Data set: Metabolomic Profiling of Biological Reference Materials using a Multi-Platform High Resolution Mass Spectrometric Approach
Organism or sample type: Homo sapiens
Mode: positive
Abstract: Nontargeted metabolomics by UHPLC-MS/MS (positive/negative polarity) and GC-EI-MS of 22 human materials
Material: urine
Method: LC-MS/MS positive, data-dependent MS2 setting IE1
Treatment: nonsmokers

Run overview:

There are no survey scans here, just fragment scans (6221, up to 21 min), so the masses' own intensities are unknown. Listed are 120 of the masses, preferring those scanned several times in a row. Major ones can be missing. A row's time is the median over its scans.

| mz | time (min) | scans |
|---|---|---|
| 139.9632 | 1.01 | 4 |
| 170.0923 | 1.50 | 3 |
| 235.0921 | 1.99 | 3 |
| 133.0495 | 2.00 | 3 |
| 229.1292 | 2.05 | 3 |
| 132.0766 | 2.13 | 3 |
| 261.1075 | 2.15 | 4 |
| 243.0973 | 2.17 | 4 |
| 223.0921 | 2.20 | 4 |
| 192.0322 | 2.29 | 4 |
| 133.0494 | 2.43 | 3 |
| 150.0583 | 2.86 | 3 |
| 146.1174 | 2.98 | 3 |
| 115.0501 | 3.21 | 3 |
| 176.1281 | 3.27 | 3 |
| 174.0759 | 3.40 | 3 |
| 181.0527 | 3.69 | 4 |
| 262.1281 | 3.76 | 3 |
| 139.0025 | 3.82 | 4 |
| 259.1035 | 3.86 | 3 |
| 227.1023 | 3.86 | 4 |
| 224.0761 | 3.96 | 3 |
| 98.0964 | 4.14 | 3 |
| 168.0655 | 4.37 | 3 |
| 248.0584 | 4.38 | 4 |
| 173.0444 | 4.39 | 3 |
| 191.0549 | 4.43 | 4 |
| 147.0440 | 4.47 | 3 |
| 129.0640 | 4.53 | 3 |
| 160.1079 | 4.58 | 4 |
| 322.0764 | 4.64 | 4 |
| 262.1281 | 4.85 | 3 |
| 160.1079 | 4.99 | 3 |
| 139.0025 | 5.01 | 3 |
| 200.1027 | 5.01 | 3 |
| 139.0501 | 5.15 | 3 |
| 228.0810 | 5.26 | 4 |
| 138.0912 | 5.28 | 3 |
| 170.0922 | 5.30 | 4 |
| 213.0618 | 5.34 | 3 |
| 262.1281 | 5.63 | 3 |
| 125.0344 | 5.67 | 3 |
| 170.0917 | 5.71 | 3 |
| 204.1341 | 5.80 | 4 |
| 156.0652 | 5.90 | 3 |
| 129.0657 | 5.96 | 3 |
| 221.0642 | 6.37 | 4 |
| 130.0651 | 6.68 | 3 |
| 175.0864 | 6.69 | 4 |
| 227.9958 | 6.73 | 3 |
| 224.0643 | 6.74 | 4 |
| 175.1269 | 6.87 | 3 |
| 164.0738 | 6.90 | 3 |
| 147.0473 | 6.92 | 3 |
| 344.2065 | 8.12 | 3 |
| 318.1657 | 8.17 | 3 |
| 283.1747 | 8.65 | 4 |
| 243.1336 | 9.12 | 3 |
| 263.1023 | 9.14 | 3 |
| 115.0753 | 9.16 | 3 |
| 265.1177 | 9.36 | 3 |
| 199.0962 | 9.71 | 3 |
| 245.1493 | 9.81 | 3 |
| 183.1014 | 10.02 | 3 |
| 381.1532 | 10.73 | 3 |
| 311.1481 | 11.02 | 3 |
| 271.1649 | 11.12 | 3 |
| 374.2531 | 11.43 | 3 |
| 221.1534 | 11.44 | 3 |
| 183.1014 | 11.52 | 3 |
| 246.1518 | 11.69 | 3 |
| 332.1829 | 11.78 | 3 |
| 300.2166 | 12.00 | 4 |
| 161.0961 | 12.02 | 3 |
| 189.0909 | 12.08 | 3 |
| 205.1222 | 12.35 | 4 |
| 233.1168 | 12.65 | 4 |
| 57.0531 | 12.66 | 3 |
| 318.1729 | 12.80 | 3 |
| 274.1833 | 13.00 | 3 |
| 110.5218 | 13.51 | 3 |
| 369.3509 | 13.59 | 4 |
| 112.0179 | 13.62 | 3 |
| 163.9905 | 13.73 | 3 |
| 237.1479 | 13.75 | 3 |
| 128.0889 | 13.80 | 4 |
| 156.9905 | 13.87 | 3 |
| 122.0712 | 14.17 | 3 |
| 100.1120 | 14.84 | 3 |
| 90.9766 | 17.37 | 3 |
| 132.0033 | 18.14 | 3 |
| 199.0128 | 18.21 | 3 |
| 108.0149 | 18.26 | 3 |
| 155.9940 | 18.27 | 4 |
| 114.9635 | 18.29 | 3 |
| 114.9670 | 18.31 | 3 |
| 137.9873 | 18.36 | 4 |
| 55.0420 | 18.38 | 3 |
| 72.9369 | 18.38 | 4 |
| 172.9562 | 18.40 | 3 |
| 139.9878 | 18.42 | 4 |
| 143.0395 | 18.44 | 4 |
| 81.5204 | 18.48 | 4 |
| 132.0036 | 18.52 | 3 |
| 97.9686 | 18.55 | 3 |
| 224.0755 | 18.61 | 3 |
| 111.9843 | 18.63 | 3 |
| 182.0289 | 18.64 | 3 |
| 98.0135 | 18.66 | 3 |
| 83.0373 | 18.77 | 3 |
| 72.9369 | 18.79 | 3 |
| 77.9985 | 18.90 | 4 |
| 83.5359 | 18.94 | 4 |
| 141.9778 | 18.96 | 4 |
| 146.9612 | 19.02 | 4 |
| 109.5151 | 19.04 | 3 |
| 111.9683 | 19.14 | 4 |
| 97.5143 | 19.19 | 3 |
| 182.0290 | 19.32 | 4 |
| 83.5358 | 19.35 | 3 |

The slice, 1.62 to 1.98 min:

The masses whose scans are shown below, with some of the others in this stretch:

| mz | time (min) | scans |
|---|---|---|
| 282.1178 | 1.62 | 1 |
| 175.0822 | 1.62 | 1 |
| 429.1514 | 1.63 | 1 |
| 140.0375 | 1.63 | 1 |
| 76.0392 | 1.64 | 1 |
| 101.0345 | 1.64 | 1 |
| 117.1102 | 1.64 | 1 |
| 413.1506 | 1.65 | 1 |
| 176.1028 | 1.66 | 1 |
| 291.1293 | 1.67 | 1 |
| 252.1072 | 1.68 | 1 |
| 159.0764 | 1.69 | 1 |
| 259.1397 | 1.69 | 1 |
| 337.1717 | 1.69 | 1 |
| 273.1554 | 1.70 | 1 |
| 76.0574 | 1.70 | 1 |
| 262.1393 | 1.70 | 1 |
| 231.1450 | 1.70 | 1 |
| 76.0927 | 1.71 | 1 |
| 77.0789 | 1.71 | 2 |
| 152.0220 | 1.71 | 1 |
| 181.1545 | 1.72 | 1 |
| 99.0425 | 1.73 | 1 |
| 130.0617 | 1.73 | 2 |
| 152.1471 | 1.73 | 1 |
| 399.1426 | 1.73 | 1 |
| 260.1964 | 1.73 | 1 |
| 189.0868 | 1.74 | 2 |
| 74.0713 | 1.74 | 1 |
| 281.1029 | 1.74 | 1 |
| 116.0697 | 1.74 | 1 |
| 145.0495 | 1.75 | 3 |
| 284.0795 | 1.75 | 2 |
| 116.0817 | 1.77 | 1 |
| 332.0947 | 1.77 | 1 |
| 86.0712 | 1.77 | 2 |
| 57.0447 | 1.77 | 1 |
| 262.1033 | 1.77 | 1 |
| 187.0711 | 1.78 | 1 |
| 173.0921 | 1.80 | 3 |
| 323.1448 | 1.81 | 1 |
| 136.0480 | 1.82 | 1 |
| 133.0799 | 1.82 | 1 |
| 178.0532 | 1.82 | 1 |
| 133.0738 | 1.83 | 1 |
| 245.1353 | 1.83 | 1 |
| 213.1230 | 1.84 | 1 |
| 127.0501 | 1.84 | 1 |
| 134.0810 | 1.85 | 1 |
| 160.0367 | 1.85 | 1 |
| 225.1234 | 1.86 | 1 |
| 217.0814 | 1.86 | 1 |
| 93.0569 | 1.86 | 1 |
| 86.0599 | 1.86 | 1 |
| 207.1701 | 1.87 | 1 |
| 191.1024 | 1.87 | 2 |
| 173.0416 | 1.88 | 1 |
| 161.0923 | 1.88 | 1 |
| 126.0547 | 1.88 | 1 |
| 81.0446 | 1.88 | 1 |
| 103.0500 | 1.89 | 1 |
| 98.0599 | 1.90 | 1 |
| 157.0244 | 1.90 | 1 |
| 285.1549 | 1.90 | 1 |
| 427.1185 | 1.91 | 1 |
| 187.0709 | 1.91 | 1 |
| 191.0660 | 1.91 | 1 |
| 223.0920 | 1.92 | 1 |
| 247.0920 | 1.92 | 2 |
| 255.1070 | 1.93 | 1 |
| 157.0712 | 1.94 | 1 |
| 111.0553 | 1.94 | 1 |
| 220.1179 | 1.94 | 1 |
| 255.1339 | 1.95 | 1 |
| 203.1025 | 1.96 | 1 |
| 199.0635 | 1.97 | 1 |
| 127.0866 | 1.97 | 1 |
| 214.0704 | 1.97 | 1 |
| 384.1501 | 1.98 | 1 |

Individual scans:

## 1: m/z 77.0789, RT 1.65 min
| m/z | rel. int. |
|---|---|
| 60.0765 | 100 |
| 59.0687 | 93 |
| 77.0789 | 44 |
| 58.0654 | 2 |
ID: The ion is C3H10NO+. The selected precursor is its M+1 isotope peak.

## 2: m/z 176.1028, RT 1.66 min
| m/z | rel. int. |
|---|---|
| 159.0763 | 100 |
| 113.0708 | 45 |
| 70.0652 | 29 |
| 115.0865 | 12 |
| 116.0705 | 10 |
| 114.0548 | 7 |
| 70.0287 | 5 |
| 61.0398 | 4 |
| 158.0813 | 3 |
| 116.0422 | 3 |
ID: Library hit: Citrulline; C6H13N3O3; [M+H]+; NC(=O)NCCCC(N)C(=O)O.
Peak formulas, by exact mass: 70.0652: C4H8N+ | 113.0708: C5H9N2O+ | 114.0548: C5H8NO2+ | 115.0865: C5H11N2O+ | 116.0705: C5H10NO2+ | 159.0763: C6H11N2O3+

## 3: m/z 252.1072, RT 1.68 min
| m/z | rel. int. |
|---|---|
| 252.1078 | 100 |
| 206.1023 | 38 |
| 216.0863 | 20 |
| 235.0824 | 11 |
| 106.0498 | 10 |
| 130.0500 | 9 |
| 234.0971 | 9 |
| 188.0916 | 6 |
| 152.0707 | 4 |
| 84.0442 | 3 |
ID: [M+H]+ of C9H17NO7; best candidate, uncertain: O=C(O)CCC(NCC(O)C(O)CO)C(=O)O. (p = 0.58).
Possible structures for C9H17NO7 [M+H]+ (probability): O=C(O)CCC(NCC(O)C(O)CO)C(=O)O (0.58) | something else (0.42)
Peak formulas, by exact mass: 84.0442: C4H6NO+ | 106.0498: C3H8NO3+ | 130.0500: C5H8NO3+ | 152.0707: C8H10NO2+ | 188.0916: C8H14NO4+ | 206.1023: C8H16NO5+ | 216.0863: C9H14NO5+ | 234.0971: C9H16NO6+ | 252.1078: C9H18NO7+ precursor

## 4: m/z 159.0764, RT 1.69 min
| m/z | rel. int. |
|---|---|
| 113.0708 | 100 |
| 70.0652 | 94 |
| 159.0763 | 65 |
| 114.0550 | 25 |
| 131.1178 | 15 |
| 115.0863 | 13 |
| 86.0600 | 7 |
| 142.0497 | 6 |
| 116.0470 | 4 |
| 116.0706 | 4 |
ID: Comes out with scan 2, and together they fit one molecule, C6H13N3O3, as [M+H]+ there and [M+H-NH3]+ here. So this ion is probably C6H11N2O3+.
Peak formulas, by exact mass: 70.0652: C4H8N+ | 86.0600: C4H8NO+ | 113.0708: C5H9N2O+ | 114.0550: C5H8NO2+ | 115.0863: C5H11N2O+ | 116.0706: C5H10NO2+ | 142.0497: C6H8NO3+ | 159.0763: C6H11N2O3+ precursor

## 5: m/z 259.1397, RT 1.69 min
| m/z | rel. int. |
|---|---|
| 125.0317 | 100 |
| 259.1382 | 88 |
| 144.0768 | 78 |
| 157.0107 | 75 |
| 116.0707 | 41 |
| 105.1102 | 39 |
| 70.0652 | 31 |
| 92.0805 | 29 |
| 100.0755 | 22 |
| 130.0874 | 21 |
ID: The ion is C10H19N4O4+. This scan alone may not settle the call.

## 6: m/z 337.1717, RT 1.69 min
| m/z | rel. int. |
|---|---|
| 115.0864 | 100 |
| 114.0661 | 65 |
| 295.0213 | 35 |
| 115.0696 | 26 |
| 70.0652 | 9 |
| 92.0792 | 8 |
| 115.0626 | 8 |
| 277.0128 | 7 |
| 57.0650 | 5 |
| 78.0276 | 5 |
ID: Likely formula C12H24N4O7 ([M+H]+, ion C12H25N4O7+). This scan alone may not settle the call. (p = 0.87).
Possible structures for C12H24N4O7 [M+H]+ (probability): N2-Fructopyranosylarginine, N=C(N)NCCCC(NCC1(O)OCC(O)C(O)C1O)C(=O)O (0.18) | NC(N)=NCCCC(NCC(=O)C(O)C(O)C(O)CO)C(=O)O (0.08) | NC(N)=NCCCC(NC1C(O)OC(CO)C(O)C1O)C(=O)O (0.04) | something else (0.70)
Peak formulas, by exact mass: 70.0652: C4H8N+ | 114.0661: C4H8N3O+ | 115.0864: C5H11N2O+

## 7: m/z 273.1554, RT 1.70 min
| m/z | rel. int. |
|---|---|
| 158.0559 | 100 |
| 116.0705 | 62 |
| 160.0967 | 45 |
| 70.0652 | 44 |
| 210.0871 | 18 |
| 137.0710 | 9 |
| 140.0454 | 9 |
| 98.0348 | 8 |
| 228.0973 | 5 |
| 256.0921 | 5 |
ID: Likely formula C11H20N4O4 ([M+H]+, ion C11H21N4O4+). (p = 0.71).
Peak formulas, by exact mass: 70.0652: C4H8N+ | 98.0348: C3H4N3O+ | 116.0705: C5H10NO2+ | 137.0710: C7H9N2O+ | 140.0454: C5H6N3O2+ | 158.0559: C5H8N3O3+ | 160.0967: C7H14NO3+ | 210.0871: C9H12N3O3+ | 228.0973: C9H14N3O4+

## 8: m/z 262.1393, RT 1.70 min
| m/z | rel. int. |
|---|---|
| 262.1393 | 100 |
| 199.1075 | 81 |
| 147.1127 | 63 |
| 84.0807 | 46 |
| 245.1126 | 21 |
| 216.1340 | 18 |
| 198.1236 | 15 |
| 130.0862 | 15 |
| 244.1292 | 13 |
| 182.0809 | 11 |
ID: [M+H]+ of C10H19N3O5; a weak lead is N6-beta-Aspartyllysine, NC(CCCCNC(=O)CC(N)C(=O)O)C(=O)O or something close to it. (p = 0.50). Likely class: Carboxylic acids and derivatives.
Possible structures for C10H19N3O5 [M+H]+ (probability): N6-beta-Aspartyllysine, NC(CCCCNC(=O)CC(N)C(=O)O)C(=O)O (0.39) | something else (0.61)
Peak formulas, by exact mass: 84.0807: C5H10N+ | 130.0862: C6H12NO2+ | 147.1127: C6H15N2O2+ | 182.0809: C9H12NO3+ | 198.1236: C9H16N3O2+ | 199.1075: C9H15N2O3+ | 216.1340: C9H18N3O3+ | 244.1292: C10H18N3O4+ | 245.1126: C10H17N2O5+ | 262.1393: C10H20N3O5+ precursor

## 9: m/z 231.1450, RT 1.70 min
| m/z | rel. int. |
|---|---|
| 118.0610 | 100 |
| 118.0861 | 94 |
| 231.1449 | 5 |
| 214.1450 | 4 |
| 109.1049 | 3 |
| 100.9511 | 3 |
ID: Tentative composition C9H19N4O3+. This ion alone may not settle the call. (p = 0.76).
Peak formulas, by exact mass: 118.0610: C3H8N3O2+ | 118.0861: C5H12NO2+ | 231.1449: C9H19N4O3+ precursor

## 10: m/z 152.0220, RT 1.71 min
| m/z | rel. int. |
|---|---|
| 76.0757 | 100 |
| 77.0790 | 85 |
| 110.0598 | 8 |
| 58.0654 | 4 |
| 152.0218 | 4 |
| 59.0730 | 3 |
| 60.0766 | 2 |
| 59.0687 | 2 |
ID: The ion is C4H7KN3O+. This ion alone may not settle the call. Some main peaks are unassigned, so the spectrum may be mixed.

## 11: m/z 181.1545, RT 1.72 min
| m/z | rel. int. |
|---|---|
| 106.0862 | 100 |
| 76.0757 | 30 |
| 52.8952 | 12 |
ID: Tentative composition C7H21N2O3+. This ion alone may not settle the call. (p = 0.56).
Peak formulas, by exact mass: 76.0757: C3H10NO+ | 106.0862: C4H12NO2+

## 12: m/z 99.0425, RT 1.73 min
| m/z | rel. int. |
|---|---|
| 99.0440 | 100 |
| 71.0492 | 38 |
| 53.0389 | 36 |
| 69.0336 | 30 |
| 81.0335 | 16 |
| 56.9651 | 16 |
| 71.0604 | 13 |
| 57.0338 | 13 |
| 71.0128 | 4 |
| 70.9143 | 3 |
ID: The ion is C5H7O2+. (p = 0.91).
Peak formulas, by exact mass: 53.0389: C4H5+ | 57.0338: C3H5O+ | 69.0336: C4H5O+ | 71.0128: C3H3O2+ | 71.0492: C4H7O+ | 81.0335: C5H5O+ | 99.0440: C5H7O2+ precursor

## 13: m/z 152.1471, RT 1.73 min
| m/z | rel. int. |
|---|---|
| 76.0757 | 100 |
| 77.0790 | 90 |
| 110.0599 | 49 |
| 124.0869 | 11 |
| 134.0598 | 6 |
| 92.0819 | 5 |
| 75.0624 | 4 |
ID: Unknown.

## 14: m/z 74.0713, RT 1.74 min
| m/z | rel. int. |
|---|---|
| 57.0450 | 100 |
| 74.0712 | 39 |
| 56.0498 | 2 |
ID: Likely formula C2H7N3 ([M+H]+, ion C2H8N3+). (p = 0.99).
Peak formulas, by exact mass: 57.0450: C2H5N2+ | 74.0712: C2H8N3+ precursor

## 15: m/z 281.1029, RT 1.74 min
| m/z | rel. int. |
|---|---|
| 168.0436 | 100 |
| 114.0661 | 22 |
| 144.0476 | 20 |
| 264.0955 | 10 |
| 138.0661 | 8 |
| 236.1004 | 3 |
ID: Low-mass fragments fit 114.0661 C4H8N3O+.

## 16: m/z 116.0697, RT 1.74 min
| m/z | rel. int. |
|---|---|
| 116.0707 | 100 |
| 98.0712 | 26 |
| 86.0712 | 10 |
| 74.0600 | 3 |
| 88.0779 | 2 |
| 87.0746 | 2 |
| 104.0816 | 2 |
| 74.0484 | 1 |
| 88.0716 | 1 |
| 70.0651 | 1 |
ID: Precursor loses C2H2O to 74.0600. Low-mass fragments fit 86.0712 C3H8N3+, 74.0600 C3H8NO+.

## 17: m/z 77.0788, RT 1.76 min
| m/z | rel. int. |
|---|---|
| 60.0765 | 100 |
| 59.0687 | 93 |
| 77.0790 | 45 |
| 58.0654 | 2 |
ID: The ion is C3H10NO+. The selected precursor is its M+1 isotope peak.

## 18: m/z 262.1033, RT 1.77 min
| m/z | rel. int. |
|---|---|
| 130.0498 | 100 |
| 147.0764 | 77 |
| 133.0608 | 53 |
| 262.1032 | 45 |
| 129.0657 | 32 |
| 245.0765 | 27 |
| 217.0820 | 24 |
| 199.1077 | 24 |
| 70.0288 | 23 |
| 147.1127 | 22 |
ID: [M+H]+ of C9H15N3O6; a weak lead is NC(=O)CCC(NC(=O)CC(N)C(=O)O)C(=O)O or something close to it. (p = 0.50).
Possible structures for C9H15N3O6 [M+H]+ (probability): NC(=O)CCC(NC(=O)CC(N)C(=O)O)C(=O)O (0.27) | aspartylglutamine, NC(=O)CCC(NC(=O)C(N)CC(=O)O)C(=O)O (0.12) | gamma-Glutamylasparagine, NC(=O)CC(NC(=O)CCC(N)C(=O)O)C(=O)O (0.06) | something else (0.55)
Peak formulas, by exact mass: 70.0288: C3H4NO+ | 129.0657: C5H9N2O2+ | 130.0498: C5H8NO3+ | 133.0608: C4H9N2O3+ | 147.0764: C5H11N2O3+ | 147.1127: C6H15N2O2+ | 217.0820: C8H13N2O5+ | 245.0765: C9H13N2O6+ | 262.1032: C9H16N3O6+ precursor

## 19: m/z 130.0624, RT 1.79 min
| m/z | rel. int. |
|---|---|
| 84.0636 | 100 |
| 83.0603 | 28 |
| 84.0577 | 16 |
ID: Precursor loses CH2O2 to 84.0577. Low-mass fragments fit 83.0603 C4H7N2+.

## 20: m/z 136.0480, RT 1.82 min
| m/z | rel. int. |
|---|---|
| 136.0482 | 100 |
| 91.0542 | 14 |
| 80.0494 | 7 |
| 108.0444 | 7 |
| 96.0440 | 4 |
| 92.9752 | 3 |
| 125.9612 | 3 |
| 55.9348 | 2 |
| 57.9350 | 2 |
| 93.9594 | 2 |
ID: Likely inorganic or metal-containing ion. This scan alone may not settle the call. (p = 0.78)

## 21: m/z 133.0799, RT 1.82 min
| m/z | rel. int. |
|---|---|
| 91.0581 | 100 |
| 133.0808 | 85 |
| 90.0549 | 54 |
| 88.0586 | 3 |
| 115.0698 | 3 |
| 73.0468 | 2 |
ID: The ion is C4H10N3O2+. The selected precursor is its M+1 isotope peak.

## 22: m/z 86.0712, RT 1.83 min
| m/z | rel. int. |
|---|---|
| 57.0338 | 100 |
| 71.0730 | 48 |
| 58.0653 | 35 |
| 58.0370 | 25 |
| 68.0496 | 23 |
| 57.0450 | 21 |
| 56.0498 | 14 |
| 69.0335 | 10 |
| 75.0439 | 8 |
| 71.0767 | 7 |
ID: Tentative composition C3H8N3+.

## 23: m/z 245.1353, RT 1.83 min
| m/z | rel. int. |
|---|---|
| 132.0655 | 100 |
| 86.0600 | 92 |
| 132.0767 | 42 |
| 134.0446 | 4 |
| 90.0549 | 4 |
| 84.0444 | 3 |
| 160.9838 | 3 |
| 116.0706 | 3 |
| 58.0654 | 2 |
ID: Tentative composition C8H17N6O3+. This ion alone may not settle the call. (p = 0.77).
Peak formulas, by exact mass: 86.0600: C4H8NO+ | 132.0655: C5H10NO3+ | 132.0767: C4H10N3O2+

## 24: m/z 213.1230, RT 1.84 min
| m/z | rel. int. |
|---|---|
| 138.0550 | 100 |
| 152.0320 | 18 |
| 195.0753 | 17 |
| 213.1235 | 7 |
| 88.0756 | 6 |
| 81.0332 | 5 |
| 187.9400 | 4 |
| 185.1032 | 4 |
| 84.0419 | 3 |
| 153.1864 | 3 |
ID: Likely formula C10H16N2O3 ([M+H]+, ion C10H17N2O3+). (p = 0.80).
Peak formulas, by exact mass: 81.0332: C5H5O+ | 88.0756: C4H10NO+ | 138.0550: C7H8NO2+ | 213.1235: C10H17N2O3+ precursor

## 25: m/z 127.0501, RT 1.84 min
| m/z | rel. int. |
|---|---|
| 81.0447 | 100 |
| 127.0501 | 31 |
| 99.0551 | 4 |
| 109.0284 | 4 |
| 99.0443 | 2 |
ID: Likely formula C5H6N2O2 ([M+H]+, ion C5H7N2O2+). (p = 1.00).
Possible structures for C5H6N2O2 [M+H]+ (probability): 4-imidazoleacetic acid, O=C(O)Cc1cnc[nH]1 (0.38) | 4,5-dihydropyrimidine-4-carboxylic acid, O=C(O)C1CC=NC=N1 (0.07) | something else (0.55)
Peak formulas, by exact mass: 81.0447: C4H5N2+ | 99.0551: C4H7N2O+ | 127.0501: C5H7N2O2+ precursor

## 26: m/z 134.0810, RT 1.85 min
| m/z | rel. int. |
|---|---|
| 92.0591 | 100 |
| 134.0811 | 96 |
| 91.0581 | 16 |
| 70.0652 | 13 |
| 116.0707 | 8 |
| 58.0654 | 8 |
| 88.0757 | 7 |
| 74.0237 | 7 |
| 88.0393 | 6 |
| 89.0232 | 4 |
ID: Likely formula C5H11NO3 ([M+H]+, ion C5H12NO3+).

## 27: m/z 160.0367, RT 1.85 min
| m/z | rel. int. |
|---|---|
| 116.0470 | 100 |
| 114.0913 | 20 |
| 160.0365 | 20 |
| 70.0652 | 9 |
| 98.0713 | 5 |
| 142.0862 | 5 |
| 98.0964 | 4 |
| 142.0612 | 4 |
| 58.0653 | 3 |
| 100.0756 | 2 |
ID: Likely formula C7H7NO2 ([M+Na]+, ion C7H7NNaO2+). This scan alone may not settle the call. (p = 0.81).
Peak formulas, by exact mass: 116.0470: C6H7NNa+ | 160.0365: C7H7NNaO2+ precursor

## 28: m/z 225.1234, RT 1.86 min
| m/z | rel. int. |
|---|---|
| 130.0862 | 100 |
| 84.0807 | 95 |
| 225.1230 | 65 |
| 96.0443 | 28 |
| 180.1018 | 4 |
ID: The ion is C11H17N2O3+. (p = 1.00). Likely class: Carboxylic acids and derivatives.
Peak formulas, by exact mass: 84.0807: C5H10N+ | 96.0443: C5H6NO+ | 130.0862: C6H12NO2+ | 180.1018: C10H14NO2+ | 225.1230: C11H17N2O3+ precursor

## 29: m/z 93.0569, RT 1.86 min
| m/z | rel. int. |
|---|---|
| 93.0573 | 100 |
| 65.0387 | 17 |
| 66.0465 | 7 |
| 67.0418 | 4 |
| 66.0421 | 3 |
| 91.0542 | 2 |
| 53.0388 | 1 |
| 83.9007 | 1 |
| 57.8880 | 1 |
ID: Precursor loses HCN to 66.0465. Low-mass fragments fit 65.0387 C5H5+.

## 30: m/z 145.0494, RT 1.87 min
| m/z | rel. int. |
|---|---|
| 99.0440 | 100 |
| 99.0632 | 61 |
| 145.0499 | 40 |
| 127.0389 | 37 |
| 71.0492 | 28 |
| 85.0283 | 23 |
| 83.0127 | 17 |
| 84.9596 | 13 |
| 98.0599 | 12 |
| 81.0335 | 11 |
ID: The ion is C6H9O4+. (p = 1.00).
Peak formulas, by exact mass: 71.0492: C4H7O+ | 81.0335: C5H5O+ | 83.0127: C4H3O2+ | 85.0283: C4H5O2+ | 99.0440: C5H7O2+ | 127.0389: C6H7O3+ | 145.0499: C6H9O4+ precursor

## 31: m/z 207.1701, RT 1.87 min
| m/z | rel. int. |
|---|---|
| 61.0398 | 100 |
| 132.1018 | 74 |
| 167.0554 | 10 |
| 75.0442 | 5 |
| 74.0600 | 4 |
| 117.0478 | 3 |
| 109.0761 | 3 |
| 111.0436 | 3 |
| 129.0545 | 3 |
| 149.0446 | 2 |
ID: Tentative composition C9H23N2O3+. (p = 0.65).
Peak formulas, by exact mass: 74.0600: C3H8NO+ | 75.0442: C3H7O2+ | 132.1018: C6H14NO2+

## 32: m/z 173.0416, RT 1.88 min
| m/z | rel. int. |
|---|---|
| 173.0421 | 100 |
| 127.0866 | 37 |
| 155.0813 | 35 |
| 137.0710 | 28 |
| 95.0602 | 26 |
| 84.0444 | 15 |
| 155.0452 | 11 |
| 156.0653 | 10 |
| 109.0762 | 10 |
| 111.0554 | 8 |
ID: No annotation.

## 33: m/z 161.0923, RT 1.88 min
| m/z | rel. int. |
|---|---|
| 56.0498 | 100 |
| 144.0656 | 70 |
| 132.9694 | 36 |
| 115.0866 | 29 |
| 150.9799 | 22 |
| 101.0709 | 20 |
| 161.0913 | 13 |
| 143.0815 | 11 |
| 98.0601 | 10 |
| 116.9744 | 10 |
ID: [M+H]+ of C6H12N2O3; best candidate, uncertain: 4-Acetamido-2-aminobutanoic acid, CC(=O)NCCC(N)C(=O)O. (p = 0.61).
Possible structures for C6H12N2O3 [M+H]+ (probability): 4-Acetamido-2-aminobutanoic acid, CC(=O)NCCC(N)C(=O)O (0.61) | 2-acetamido-4-aminobutanoic acid, CC(=O)NC(CCN)C(=O)O (0.08) | something else (0.31)
Peak formulas, by exact mass: 56.0498: C3H6N+ | 98.0601: C5H8NO+ | 101.0709: C4H9N2O+ | 115.0866: C5H11N2O+ | 143.0815: C6H11N2O2+ | 144.0656: C6H10NO3+ | 161.0913: C6H13N2O3+ precursor

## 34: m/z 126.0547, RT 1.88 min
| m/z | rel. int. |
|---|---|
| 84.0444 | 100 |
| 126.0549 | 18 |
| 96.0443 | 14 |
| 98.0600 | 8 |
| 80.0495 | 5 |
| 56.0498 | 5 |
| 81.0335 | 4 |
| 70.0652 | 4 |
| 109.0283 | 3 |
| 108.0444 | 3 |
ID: The ion is C6H8NO2+. (p = 1.00).
Peak formulas, by exact mass: 56.0498: C3H6N+ | 80.0495: C5H6N+ | 84.0444: C4H6NO+ | 96.0443: C5H6NO+ | 98.0600: C5H8NO+ | 126.0549: C6H8NO2+ precursor

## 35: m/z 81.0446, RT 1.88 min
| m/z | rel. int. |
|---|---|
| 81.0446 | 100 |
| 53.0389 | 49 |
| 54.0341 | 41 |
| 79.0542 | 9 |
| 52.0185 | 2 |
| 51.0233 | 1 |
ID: The ion is C4H5N2+.

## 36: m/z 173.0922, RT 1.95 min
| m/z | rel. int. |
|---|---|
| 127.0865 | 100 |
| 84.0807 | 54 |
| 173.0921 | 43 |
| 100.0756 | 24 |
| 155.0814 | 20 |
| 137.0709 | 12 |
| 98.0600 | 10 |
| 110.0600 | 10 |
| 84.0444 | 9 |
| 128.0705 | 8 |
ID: The ion is C7H13N2O3+. (p = 1.00). Likely class: Carboxylic acids and derivatives.
Peak formulas, by exact mass: 84.0444: C4H6NO+ | 84.0807: C5H10N+ | 98.0600: C5H8NO+ | 100.0756: C5H10NO+ | 110.0600: C6H8NO+ | 127.0865: C6H11N2O+ | 128.0705: C6H10NO2+ | 137.0709: C7H9N2O+ | 155.0814: C7H11N2O2+ | 173.0921: C7H13N2O3+ precursor

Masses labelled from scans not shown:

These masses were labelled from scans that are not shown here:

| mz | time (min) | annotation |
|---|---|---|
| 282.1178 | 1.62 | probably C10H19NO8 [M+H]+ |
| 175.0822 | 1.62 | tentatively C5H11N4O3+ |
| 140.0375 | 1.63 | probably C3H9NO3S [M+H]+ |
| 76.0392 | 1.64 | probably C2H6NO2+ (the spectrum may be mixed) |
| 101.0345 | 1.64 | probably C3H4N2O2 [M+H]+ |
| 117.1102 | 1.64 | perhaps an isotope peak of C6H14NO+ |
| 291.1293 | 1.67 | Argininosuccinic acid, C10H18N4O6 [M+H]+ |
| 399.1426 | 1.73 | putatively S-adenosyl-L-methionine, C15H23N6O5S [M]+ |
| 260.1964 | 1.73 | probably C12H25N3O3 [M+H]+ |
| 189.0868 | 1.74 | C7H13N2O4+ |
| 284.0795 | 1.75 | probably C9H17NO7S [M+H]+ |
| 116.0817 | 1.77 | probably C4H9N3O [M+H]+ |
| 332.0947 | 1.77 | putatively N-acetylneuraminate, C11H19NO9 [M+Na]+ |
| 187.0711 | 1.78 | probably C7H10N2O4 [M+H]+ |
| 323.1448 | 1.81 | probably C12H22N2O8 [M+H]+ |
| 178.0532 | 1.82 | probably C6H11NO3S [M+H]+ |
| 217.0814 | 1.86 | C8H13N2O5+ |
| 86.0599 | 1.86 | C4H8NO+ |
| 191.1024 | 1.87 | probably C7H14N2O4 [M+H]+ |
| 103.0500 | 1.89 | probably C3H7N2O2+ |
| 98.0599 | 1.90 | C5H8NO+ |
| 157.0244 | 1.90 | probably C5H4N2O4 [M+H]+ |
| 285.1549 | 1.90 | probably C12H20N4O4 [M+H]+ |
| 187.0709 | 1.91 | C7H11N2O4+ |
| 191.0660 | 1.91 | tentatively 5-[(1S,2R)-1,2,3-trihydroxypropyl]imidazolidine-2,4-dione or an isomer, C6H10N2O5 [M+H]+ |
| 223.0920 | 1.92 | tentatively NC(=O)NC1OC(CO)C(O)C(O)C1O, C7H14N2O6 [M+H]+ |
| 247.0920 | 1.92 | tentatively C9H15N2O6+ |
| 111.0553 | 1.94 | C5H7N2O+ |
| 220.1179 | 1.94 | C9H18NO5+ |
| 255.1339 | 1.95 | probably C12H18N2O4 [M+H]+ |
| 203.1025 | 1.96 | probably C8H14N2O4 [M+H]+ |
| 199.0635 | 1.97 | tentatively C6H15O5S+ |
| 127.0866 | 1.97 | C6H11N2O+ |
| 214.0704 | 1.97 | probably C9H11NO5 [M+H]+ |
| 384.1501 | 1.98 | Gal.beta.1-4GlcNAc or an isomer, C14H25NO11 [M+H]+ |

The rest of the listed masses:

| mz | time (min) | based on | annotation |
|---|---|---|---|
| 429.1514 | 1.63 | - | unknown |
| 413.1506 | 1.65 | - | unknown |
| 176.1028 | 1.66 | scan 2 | putatively Citrulline, C6H13N3O3 [M+H]+ |
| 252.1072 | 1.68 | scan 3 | tentatively O=C(O)CCC(NCC(O)C(O)CO)C(=O)O, C9H17NO7 [M+H]+ |
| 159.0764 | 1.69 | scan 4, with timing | probably [M+H-NH3]+ of the molecule that gives 176.1028 (putatively Citrulline) |
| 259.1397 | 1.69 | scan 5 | probably C10H19N4O4+ |
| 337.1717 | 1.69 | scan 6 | probably C12H24N4O7 [M+H]+ |
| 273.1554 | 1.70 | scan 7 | probably C11H20N4O4 [M+H]+ |
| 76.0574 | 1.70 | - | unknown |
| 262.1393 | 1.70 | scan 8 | tentatively N6-beta-Aspartyllysine or an isomer, C10H19N3O5 [M+H]+ |
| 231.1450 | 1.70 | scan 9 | tentatively C9H19N4O3+ |
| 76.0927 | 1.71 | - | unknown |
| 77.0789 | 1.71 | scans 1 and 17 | perhaps an isotope peak of C3H10NO+ |
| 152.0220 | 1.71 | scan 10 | probably C4H7KN3O+ (the spectrum may be mixed) |
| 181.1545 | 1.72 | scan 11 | tentatively C7H21N2O3+ |
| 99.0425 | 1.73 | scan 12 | C5H7O2+ |
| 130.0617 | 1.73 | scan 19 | unknown |
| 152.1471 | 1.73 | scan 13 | unknown |
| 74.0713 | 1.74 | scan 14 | probably C2H7N3 [M+H]+ |
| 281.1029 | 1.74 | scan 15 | unknown |
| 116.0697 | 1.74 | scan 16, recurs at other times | unknown (perhaps background, or a peak's tail) |
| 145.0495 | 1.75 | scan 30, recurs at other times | C6H9O4+ (perhaps background, or a peak's tail) |
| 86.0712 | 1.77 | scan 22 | tentatively C3H8N3+ |
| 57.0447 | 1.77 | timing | probably [M+H-NH3]+ of the molecule that gives 74.0713 (C2H7N3) |
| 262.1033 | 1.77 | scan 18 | tentatively NC(=O)CCC(NC(=O)CC(N)C(=O)O)C(=O)O or an isomer, C9H15N3O6 [M+H]+ |
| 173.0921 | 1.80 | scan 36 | C7H13N2O3+ |
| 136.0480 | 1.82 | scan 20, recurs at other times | probably an inorganic or metal-containing ion (perhaps background, or a peak's tail) |
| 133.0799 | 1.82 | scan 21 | perhaps an isotope peak of C4H10N3O2+ |
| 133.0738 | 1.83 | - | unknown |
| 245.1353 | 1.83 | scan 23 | tentatively C8H17N6O3+ |
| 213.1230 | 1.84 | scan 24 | probably C10H16N2O3 [M+H]+ |
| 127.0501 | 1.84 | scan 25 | probably C5H6N2O2 [M+H]+ |
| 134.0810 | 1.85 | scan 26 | probably C5H11NO3 [M+H]+ |
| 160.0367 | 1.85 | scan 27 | probably C7H7NO2 [M+Na]+ |
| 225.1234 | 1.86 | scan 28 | C11H17N2O3+ |
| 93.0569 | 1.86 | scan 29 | unknown |
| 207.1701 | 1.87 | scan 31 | tentatively C9H23N2O3+ |
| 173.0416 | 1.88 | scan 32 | unknown |
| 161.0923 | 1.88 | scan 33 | tentatively 4-Acetamido-2-aminobutanoic acid, C6H12N2O3 [M+H]+ |
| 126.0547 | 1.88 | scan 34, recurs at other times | C6H8NO2+ (perhaps background, or a peak's tail) |
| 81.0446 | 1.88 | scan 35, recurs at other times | probably C4H5N2+ (perhaps background, or a peak's tail) |
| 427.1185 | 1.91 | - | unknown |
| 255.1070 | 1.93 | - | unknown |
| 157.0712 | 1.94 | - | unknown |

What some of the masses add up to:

- At 1.66 min, 2 masses probably come from one molecule, putatively Citrulline (C6H13N3O3): 176.1028 [M+H]+ and 159.0764 [M+H-NH3]+.
- At 1.74 min, 2 masses probably come from one molecule, C2H7N3: 74.0713 [M+H]+ and 57.0447 [M+H-NH3]+.